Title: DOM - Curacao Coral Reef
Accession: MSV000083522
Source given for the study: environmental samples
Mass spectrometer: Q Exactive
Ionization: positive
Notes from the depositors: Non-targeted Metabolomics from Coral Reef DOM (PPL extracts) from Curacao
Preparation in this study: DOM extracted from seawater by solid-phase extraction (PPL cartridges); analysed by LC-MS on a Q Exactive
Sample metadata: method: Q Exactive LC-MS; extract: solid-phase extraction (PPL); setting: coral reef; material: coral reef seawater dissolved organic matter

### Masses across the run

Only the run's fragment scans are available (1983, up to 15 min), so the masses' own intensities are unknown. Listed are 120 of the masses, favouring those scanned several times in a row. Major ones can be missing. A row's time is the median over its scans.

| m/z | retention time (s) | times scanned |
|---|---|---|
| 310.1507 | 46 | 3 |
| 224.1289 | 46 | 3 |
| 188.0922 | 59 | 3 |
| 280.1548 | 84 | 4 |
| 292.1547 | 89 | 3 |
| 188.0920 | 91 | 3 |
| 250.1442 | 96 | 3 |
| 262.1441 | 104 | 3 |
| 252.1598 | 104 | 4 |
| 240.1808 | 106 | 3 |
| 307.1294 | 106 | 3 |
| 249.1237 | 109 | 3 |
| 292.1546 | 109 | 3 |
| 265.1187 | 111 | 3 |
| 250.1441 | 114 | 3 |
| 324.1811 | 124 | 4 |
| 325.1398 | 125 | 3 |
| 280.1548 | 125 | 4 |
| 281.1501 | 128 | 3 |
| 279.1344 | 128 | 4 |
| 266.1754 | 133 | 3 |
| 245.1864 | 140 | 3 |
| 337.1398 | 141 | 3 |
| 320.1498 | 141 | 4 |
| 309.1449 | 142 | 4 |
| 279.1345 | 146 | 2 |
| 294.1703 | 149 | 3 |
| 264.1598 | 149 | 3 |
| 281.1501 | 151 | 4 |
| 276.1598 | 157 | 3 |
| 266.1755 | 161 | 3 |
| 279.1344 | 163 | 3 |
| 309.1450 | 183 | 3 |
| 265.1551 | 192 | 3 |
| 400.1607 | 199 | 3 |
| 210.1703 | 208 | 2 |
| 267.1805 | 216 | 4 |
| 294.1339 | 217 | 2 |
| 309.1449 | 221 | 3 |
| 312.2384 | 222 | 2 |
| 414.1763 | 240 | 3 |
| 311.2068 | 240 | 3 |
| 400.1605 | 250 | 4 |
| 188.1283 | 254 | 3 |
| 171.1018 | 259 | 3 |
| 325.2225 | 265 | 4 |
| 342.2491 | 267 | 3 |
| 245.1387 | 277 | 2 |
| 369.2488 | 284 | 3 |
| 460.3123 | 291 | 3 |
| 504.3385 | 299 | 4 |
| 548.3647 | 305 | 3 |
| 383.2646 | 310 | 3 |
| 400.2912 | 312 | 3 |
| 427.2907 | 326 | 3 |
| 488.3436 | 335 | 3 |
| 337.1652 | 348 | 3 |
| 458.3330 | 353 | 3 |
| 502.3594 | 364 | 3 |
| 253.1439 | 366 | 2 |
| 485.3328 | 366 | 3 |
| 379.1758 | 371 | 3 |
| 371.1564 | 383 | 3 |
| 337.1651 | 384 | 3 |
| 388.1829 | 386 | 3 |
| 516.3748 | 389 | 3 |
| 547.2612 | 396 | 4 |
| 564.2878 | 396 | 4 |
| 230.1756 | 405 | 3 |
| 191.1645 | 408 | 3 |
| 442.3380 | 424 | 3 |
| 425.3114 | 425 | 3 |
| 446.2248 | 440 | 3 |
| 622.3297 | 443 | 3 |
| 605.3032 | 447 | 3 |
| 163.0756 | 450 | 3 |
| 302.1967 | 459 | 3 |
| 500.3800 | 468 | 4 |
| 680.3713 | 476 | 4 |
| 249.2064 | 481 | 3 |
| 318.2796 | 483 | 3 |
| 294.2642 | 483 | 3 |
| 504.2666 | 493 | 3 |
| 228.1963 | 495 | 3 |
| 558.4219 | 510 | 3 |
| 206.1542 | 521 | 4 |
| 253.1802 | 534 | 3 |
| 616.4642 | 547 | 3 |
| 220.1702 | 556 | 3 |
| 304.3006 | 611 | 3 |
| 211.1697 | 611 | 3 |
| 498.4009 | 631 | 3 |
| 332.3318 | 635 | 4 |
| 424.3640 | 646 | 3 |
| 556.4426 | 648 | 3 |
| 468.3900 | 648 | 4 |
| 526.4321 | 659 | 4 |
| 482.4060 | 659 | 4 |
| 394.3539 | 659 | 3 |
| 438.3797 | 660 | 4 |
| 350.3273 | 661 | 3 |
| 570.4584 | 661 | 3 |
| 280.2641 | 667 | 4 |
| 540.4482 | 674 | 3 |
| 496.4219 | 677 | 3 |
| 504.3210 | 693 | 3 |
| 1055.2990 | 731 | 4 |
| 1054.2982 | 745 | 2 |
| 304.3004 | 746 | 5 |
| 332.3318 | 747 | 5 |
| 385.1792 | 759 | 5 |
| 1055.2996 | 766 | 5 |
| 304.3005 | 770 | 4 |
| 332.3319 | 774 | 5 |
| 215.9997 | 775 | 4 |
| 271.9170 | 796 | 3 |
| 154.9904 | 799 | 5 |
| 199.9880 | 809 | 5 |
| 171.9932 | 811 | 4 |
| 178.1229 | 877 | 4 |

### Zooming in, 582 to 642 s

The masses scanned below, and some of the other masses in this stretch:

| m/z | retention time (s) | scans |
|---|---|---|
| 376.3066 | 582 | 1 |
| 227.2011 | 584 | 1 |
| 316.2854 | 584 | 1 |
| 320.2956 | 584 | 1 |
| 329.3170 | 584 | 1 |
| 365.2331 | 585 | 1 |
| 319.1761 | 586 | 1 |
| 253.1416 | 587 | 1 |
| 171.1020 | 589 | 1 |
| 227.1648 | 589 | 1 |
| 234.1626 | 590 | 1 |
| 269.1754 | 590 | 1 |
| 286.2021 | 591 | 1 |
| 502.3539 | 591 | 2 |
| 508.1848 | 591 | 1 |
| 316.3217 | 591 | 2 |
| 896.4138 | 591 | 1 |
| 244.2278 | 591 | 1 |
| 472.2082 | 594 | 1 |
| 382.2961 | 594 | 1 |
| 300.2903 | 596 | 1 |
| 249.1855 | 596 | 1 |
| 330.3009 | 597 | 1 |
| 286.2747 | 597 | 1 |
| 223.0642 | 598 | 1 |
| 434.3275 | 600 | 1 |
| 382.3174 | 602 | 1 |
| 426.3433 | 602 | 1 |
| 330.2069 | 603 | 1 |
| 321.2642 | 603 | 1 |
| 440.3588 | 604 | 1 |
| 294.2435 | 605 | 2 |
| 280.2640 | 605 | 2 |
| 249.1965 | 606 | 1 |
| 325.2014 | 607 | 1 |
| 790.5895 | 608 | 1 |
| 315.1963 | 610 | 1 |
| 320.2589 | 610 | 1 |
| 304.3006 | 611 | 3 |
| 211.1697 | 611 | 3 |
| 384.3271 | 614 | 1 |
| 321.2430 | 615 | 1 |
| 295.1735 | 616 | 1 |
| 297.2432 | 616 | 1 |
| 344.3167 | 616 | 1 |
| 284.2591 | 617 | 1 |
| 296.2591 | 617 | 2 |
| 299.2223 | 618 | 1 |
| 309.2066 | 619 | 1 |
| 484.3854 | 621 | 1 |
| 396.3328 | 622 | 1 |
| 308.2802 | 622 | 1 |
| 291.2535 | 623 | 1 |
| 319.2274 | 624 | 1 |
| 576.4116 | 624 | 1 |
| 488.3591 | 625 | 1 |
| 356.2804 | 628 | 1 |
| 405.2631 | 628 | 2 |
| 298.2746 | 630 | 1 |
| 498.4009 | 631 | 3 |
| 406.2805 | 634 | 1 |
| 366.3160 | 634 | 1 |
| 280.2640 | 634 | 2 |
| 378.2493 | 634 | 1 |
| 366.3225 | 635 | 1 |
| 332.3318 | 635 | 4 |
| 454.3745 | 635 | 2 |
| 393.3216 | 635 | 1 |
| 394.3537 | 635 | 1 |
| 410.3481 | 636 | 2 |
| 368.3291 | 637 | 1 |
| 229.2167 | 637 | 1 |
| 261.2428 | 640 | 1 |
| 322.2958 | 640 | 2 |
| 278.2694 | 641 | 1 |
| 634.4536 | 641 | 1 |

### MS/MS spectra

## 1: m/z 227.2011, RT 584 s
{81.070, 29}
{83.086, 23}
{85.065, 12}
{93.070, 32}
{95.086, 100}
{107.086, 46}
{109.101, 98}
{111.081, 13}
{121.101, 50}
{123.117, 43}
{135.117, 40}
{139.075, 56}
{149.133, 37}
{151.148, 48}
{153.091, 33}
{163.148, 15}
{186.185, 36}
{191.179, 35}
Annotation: Ion C14H27O2+, likely [M+H]+ of C14H26O2; structure open. Confidence 0.96.

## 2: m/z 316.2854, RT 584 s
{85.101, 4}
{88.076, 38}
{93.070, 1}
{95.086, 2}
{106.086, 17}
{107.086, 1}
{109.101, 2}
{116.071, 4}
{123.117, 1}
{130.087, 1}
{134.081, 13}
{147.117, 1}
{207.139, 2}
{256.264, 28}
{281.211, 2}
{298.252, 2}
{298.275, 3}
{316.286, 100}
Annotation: Composition C18H38NO3+; not identified further. Confidence 1.00.

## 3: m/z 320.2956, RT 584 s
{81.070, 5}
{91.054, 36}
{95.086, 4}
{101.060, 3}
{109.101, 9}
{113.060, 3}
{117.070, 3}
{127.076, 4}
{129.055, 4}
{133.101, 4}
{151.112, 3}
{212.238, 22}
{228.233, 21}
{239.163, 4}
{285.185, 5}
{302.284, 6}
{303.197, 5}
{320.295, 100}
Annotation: Ion C21H38NO+, likely [M]+ of C21H38NO; structure open. Confidence 0.83.
Ranked candidates for C21H38NO [M]+:
  23% benzyl-(2-hydroxydodecyl)-dimethylazanium, CCCCCCCCCCC(O)C[N+](C)(C)Cc1ccccc1
  77% not listed

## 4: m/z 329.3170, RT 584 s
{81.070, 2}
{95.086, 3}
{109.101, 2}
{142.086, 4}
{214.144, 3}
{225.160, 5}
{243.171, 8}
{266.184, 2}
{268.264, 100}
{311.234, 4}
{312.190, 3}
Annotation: Tentative composition C19H41N2O2+. Confidence 0.80.
Ranked candidates for C19H40N2O2 [M+H]+:
  11% N,N-dimethyl-3-(tetradecanoylamino)propan-1-amine oxide, CCCCCCCCCCCCCC(=O)NCCC[N+](C)(C)[O-]
  89% not listed

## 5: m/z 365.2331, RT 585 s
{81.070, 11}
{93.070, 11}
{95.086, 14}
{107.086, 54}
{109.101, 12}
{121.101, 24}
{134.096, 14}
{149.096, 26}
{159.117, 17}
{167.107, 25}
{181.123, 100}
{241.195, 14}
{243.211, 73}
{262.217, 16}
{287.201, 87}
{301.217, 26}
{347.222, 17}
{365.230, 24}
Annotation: Assigned product ions: 287.201 C19H27O2+, 243.211 C18H27+, 181.123 C11H17O2+, 107.086 C8H11+. Composition C21H33O5+; not identified further. Confidence 0.99.

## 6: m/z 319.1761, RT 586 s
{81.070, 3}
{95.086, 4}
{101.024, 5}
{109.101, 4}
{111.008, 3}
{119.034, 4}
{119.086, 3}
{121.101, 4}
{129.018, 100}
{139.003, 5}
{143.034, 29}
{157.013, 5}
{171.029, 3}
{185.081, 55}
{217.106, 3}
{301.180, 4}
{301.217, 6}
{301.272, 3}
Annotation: Assigned product ions: 185.081 C9H13O4+, 157.013 C6H5O5+, 143.034 C6H7O4+, 129.018 C5H5O4+, 121.101 C9H13+, 101.024 C4H5O3+. Ion C15H27O7+, likely [M+H]+ of C15H26O7; structure open. Confidence 0.97. Likely class: Carboxylic acids and derivatives.
Ranked candidates for C15H26O7 [M+H]+:
  12% CCCCOC(=O)CC(O)(CC(=O)OCCCC)C(=O)OC (in silico)
  7% CCCCOC(=O)CC(O)(CC(=O)OC)C(=O)OCCCC (in silico)
  3% CCCCOC(CC(=O)OC)(CC(=O)OCCC)C(=O)OC
  78% not listed

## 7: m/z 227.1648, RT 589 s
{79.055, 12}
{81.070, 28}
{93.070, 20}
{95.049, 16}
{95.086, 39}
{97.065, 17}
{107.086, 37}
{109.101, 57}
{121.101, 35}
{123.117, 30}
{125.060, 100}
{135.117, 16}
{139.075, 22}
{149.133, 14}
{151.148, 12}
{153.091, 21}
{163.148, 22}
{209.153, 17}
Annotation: Peaks explained: 125.060 C7H9O2+, 109.101 C8H13+. Composition C13H23O3+; not identified further. Confidence 1.00.

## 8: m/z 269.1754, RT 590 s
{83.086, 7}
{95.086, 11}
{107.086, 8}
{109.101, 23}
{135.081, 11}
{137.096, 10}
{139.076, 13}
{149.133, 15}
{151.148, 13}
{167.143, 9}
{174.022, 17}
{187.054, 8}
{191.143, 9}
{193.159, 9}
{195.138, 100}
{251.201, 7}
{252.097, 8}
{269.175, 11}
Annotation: Ion C15H25O4+, likely [M+H]+ of C15H24O4; structure open. Confidence 0.90.

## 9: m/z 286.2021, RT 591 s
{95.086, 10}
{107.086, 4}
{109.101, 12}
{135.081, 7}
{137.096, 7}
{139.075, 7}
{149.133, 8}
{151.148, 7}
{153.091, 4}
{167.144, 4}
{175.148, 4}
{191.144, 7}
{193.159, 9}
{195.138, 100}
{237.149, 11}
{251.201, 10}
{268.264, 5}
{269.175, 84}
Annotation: Comes out with scan 8, and the two masses fit one molecule, C15H24O4, as [M+H]+ there and [M+NH4]+ here. That would make the ion C15H28NO4+.

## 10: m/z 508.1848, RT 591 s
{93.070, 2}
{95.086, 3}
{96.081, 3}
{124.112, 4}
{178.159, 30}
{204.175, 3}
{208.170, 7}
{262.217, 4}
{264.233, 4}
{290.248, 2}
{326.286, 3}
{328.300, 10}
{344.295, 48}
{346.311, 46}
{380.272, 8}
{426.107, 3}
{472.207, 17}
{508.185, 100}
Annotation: Mass differences fit HCl to 472.207. By mass alone: 124.112 C8H14N+, 96.081 C6H10N+, 95.086 C7H11+. No formula scored well. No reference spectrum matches.

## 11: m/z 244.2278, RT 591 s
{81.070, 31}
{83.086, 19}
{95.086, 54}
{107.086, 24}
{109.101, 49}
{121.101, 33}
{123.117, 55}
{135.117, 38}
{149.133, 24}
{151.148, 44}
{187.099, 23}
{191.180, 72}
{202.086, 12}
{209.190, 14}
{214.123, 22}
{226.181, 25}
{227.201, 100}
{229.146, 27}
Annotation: Composition C14H30NO2+; not identified further. Confidence 1.00.

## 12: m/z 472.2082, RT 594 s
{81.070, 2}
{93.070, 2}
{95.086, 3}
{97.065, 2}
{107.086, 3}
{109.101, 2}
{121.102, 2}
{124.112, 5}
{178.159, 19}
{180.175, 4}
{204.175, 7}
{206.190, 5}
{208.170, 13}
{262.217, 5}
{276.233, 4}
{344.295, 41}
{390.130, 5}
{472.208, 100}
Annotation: By mass alone: 124.112 C8H14N+, 121.102 C9H13+, 109.101 C8H13+, 107.086 C8H11+, 95.086 C7H11+. No formula scored well. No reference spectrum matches.

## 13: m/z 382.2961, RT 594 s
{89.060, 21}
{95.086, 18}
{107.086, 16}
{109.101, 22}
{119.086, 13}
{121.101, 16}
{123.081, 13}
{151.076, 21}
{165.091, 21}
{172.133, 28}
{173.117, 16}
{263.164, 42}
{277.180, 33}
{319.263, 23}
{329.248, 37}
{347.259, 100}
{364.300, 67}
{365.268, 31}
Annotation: Fragment formulas: 365.268 C22H37O4+, 347.259 C22H35O3+, 329.248 C22H33O2+. Composition C22H40NO4+; not identified further. Confidence 1.00.

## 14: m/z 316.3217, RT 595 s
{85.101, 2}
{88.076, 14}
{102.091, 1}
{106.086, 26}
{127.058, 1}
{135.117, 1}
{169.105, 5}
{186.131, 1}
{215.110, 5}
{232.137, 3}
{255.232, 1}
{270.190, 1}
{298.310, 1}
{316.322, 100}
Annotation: Assigned ions: 298.310 C19H40NO+, 85.101 C6H13+. Composition C19H42NO2+; not identified further. Confidence 1.00.

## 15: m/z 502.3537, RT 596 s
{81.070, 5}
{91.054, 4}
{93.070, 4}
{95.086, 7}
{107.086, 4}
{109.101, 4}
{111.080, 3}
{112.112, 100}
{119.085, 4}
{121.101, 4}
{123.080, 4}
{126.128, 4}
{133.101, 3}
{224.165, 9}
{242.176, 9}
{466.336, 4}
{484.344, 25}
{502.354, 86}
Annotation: Composition C30H48NO5+; not identified further. Confidence 0.99.

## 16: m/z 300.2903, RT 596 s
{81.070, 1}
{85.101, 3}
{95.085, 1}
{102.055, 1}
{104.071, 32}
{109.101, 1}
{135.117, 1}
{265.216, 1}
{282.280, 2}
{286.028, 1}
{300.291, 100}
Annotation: Fragment formulas: 104.071 C4H10NO2+, 85.101 C6H13+. Ion C18H38NO2+, likely [M+H]+ of C18H37NO2; structure open. Confidence 0.73.

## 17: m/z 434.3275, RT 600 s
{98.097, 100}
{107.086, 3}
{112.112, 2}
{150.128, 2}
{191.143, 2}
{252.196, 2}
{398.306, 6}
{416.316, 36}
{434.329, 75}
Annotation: Composition C26H44NO4+; not identified further. Confidence 1.00. Likely class: Steroids and steroid derivatives.

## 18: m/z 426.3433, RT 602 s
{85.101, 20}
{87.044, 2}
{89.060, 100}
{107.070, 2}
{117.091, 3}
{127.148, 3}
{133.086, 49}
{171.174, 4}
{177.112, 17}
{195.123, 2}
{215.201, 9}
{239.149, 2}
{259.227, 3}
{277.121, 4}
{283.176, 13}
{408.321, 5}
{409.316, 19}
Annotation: Ion C21H48NO7+, likely [M+NH4]+ of C21H44O7; structure open. Confidence 0.98. Likely class: Organooxygen compounds.
Ranked candidates for C21H44O7 [M+NH4]+:
  49% CCCCCCCCCOCCOCCOCCOCCOCCOCCO
  51% not listed

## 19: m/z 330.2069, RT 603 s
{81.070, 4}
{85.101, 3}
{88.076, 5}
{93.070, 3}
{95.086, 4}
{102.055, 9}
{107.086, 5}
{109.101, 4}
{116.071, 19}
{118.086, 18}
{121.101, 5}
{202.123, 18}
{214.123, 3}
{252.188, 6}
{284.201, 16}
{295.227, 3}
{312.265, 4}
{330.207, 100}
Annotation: Fragment formulas: 284.201 C19H26NO+, 202.123 C13H16NO+, 118.086 C5H12NO2+, 116.071 C5H10NO2+, 107.086 C8H11+, 102.055 C4H8NO2+. Composition C20H28NO3+; not identified further. Confidence 0.99.

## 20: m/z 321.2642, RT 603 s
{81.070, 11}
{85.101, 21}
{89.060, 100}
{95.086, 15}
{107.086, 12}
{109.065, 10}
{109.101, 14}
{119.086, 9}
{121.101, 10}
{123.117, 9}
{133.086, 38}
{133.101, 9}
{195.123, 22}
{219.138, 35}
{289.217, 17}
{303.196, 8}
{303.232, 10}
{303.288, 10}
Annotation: Ion C17H37O5+, likely [M+H]+ of C17H36O5; structure open. Confidence 0.96. Likely class: Organooxygen compounds.
Ranked candidates for C17H36O5 [M+H]+:
  19% 2-[2-[2-(2-nonoxyethoxy)ethoxy]ethoxy]ethanol, CCCCCCCCCOCCOCCOCCOCCO
  81% not listed

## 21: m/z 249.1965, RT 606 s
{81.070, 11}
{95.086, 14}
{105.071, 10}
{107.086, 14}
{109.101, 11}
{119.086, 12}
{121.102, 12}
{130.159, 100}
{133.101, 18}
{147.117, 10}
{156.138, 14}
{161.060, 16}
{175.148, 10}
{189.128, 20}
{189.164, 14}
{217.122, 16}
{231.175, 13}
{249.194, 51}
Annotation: By mass alone: 156.138 C9H18NO+, 133.101 C10H13+, 130.159 C8H20N+, 107.086 C8H11+, 95.086 C7H11+. Ranked ion formulas (unconfirmed): C15H25N2O+ 0.46. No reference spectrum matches.

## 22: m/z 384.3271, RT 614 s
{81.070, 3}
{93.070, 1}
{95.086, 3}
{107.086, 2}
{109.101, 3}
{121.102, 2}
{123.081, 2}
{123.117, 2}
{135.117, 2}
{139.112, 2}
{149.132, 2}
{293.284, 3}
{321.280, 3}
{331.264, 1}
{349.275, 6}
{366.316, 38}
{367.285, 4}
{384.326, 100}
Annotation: Tentative composition C26H42NO+. Confidence 0.85.
Ranked candidates for C26H41NO [M+H]+:
  8% C=C1CC2(O)CC(C=CC3CCNC3)CCC2(C)C2CCC3(C)CCCC3C12
  8% CC1CC2CC(C=CC3CCNC3)CCC2(C)C2CCC3(C)C(=O)CCC3C12
  7% CC1CC2C3CCC(=O)C3(C)CCC2C2(C)CCC(C=CC3CCNC3)CC12
  6% C=C1CC2C3CCCC3(C)CCC2C2(C)CCC(C=CC3CCNC3)CC12O
  71% not listed

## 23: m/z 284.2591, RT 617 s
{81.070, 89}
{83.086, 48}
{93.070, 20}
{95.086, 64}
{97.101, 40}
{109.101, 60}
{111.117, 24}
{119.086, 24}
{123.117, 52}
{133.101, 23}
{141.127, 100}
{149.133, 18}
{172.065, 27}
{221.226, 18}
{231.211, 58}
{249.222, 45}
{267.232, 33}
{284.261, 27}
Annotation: Composition C17H34NO2+; not identified further. Confidence 1.00.

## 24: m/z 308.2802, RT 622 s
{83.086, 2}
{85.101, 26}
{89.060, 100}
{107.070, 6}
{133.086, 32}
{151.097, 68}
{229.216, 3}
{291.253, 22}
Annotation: Mass differences fit NH3 to 291.253. Tentatively 2-[2-(2-decoxyethoxy)ethoxy]ethanol, CCCCCCCCCCOCCOCCOCCO or a related isomer (C16H34O4, [M+NH4]+). Confidence 0.56.

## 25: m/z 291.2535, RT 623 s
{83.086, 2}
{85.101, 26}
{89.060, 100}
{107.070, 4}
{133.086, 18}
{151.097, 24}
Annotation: Comes out with scan 24, and the two masses fit one molecule, C16H34O4, as [M+NH4]+ there and [M+H]+ here. That would make the ion C16H35O4+.

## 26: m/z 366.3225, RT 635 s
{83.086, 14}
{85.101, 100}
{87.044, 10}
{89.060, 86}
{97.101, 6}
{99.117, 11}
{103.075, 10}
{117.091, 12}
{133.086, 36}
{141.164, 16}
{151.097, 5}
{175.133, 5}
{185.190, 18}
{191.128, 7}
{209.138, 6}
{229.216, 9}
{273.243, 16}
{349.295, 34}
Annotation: Assigned product ions: 349.295 C19H41O5+, 273.243 C16H33O3+, 185.190 C12H25O+, 141.164 C10H21+, 85.101 C6H13+, 83.086 C6H11+. Ion C19H44NO5+, likely [M+NH4]+ of C19H40O5; structure open. Confidence 0.99.

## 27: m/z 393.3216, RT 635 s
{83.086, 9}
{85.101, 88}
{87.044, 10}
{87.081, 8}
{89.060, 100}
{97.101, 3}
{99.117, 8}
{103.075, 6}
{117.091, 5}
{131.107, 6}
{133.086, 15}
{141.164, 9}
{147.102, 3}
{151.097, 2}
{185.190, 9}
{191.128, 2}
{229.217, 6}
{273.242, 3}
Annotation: Assigned product ions: 185.190 C12H25O+, 87.044 C4H7O2+, 85.101 C6H13+. Ion C21H45O6+, likely [M+H]+ of C21H44O6; structure open. Confidence 0.99.

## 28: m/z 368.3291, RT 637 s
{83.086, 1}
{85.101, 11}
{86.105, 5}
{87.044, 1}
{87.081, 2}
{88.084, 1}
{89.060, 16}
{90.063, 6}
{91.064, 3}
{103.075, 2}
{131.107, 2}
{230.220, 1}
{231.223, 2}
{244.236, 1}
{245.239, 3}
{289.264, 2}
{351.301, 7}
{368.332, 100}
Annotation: Mass differences fit NH3 to 351.301. Tentative composition C19H44NO5+. The selected precursor is its M+2 isotope peak. Confidence 0.62.

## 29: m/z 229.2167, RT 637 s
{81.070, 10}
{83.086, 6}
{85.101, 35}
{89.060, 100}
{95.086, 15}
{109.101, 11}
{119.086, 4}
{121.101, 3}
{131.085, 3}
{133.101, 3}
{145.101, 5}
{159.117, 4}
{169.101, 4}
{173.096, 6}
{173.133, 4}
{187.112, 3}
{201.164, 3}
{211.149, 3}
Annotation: Ion C14H29O2+, likely [M+H]+ of C14H28O2; structure open. Confidence 0.98. Likely class: Fatty Acyls.
Ranked candidates for C14H28O2 [M+H]+:
  9% Decyl butyrate, CCCCCCCCCCOC(=O)CCC
  7% Decyl isobutyrate, CCCCCCCCCCOC(=O)C(C)C
  84% not listed

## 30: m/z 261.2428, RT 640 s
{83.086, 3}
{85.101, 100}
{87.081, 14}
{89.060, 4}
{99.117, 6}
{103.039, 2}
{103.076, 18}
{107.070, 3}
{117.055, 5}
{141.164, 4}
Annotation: Composition C15H33O3+; not identified further. Confidence 0.94.

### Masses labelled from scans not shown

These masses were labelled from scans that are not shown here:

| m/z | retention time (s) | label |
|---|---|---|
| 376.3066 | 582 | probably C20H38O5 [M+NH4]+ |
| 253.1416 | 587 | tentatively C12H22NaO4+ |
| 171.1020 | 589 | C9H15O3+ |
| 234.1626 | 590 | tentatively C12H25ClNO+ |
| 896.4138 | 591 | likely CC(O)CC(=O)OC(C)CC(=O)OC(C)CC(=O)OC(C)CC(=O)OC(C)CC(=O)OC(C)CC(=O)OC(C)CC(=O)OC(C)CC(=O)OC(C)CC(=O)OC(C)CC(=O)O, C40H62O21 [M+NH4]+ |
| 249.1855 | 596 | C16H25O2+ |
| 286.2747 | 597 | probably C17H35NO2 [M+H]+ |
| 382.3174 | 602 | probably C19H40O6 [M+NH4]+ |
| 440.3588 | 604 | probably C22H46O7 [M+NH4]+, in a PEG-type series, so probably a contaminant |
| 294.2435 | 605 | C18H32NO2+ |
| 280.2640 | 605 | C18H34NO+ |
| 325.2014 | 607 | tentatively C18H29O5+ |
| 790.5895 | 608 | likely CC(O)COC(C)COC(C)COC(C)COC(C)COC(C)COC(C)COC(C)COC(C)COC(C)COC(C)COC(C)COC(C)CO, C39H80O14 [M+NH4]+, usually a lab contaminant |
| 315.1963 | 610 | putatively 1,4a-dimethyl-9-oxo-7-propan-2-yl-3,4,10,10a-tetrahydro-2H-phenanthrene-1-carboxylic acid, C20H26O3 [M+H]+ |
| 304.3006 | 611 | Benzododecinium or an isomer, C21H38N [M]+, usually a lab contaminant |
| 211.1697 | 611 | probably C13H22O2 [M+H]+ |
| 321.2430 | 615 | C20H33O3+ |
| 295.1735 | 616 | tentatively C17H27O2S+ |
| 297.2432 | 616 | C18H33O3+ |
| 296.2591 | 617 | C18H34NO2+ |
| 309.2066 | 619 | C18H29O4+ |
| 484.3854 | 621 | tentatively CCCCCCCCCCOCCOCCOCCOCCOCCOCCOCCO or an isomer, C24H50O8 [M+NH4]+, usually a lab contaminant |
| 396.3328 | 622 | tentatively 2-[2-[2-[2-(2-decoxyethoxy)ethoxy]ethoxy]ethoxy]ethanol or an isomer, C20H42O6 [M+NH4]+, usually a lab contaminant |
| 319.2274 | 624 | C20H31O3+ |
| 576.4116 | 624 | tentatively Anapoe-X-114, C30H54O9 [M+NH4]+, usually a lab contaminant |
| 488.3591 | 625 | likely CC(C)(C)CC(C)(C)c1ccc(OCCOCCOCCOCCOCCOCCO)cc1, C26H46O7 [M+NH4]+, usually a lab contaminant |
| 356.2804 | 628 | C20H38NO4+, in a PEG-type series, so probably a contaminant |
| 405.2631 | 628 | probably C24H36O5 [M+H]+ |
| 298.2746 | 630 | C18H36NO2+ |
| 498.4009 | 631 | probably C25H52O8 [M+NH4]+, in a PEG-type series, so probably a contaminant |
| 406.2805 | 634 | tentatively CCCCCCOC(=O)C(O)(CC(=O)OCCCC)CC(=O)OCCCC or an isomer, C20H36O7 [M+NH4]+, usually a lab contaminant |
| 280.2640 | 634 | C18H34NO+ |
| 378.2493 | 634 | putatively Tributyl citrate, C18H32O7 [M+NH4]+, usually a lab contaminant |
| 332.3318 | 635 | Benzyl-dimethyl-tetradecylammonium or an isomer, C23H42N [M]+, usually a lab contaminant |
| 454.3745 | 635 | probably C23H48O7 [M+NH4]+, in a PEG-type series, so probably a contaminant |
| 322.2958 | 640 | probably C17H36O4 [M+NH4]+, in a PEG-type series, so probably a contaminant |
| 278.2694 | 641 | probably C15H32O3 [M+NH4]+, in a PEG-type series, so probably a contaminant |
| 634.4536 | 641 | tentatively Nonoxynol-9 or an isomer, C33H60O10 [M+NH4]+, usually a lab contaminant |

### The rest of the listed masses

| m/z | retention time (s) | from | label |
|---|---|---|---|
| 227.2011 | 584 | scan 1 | probably C14H26O2 [M+H]+ |
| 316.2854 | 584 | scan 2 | C18H38NO3+ |
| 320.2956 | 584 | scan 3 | probably C21H38NO [M]+ |
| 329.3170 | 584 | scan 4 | tentatively C19H41N2O2+ |
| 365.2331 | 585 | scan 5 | C21H33O5+ |
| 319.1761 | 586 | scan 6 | probably C15H26O7 [M+H]+ |
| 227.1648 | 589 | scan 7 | C13H23O3+ |
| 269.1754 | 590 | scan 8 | probably C15H24O4 [M+H]+ |
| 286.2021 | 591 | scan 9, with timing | probably [M+NH4]+ of the molecule that gives 269.1754 (C15H24O4) |
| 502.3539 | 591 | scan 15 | C30H48NO5+ |
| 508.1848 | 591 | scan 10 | unlabelled |
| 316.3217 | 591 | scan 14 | C19H42NO2+ |
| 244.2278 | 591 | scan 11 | C14H30NO2+ |
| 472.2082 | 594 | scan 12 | unlabelled |
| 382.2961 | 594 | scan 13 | C22H40NO4+ |
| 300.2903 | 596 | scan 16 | probably C18H37NO2 [M+H]+ |
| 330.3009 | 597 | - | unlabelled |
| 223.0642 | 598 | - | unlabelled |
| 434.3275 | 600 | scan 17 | C26H44NO4+ |
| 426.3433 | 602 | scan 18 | probably C21H44O7 [M+NH4]+ |
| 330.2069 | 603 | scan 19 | C20H28NO3+ |
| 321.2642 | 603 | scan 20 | probably C17H36O5 [M+H]+ |
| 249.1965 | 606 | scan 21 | unlabelled |
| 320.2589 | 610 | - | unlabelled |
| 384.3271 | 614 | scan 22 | tentatively C26H42NO+ |
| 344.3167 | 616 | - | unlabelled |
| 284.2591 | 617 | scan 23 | C17H34NO2+ |
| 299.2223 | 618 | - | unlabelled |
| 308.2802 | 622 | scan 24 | tentatively 2-[2-(2-decoxyethoxy)ethoxy]ethanol or an isomer, C16H34O4 [M+NH4]+, usually a lab contaminant |
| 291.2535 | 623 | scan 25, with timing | probably [M+H]+ of the molecule that gives 308.2802 (tentatively 2-[2-(2-decoxyethoxy)ethoxy]ethanol or an isomer), usually a lab contaminant |
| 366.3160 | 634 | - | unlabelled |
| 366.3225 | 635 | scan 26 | probably C19H40O5 [M+NH4]+, in a PEG-type series, so probably a contaminant |
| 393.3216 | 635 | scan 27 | probably C21H44O6 [M+H]+ |
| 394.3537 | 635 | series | probably an ethoxylated polymer, in a series 44.026 Da apart in neutral mass |
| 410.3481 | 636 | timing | probably [M+NH4]+ of the molecule that gives 393.3216 (C21H44O6) |
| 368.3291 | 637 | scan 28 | perhaps an isotope peak of C19H44NO5+ |
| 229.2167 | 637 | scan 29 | probably C14H28O2 [M+H]+ |
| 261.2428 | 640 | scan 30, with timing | probably [M+H]+ of the molecule that gives 278.2694 (C15H32O3), in a PEG-type series, so probably a contaminant |

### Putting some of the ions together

- At 590 s, 2 masses probably come from one molecule, C15H24O4: 269.1754 [M+H]+ and 286.2021 [M+NH4]+.
- At 622 s, 2 masses probably come from one molecule, tentatively 2-[2-(2-decoxyethoxy)ethoxy]ethanol or an isomer (C16H34O4), usually a lab contaminant: 308.2802 [M+NH4]+ and 291.2535 [M+H]+.
- At 635 s, 2 masses probably come from one molecule, C21H44O6: 393.3216 [M+H]+ and 410.3481 [M+NH4]+.
- At 641 s, 2 masses probably come from one molecule, C15H32O3, in a PEG-type series, so probably a contaminant: 278.2694 [M+NH4]+ and 261.2428 [M+H]+.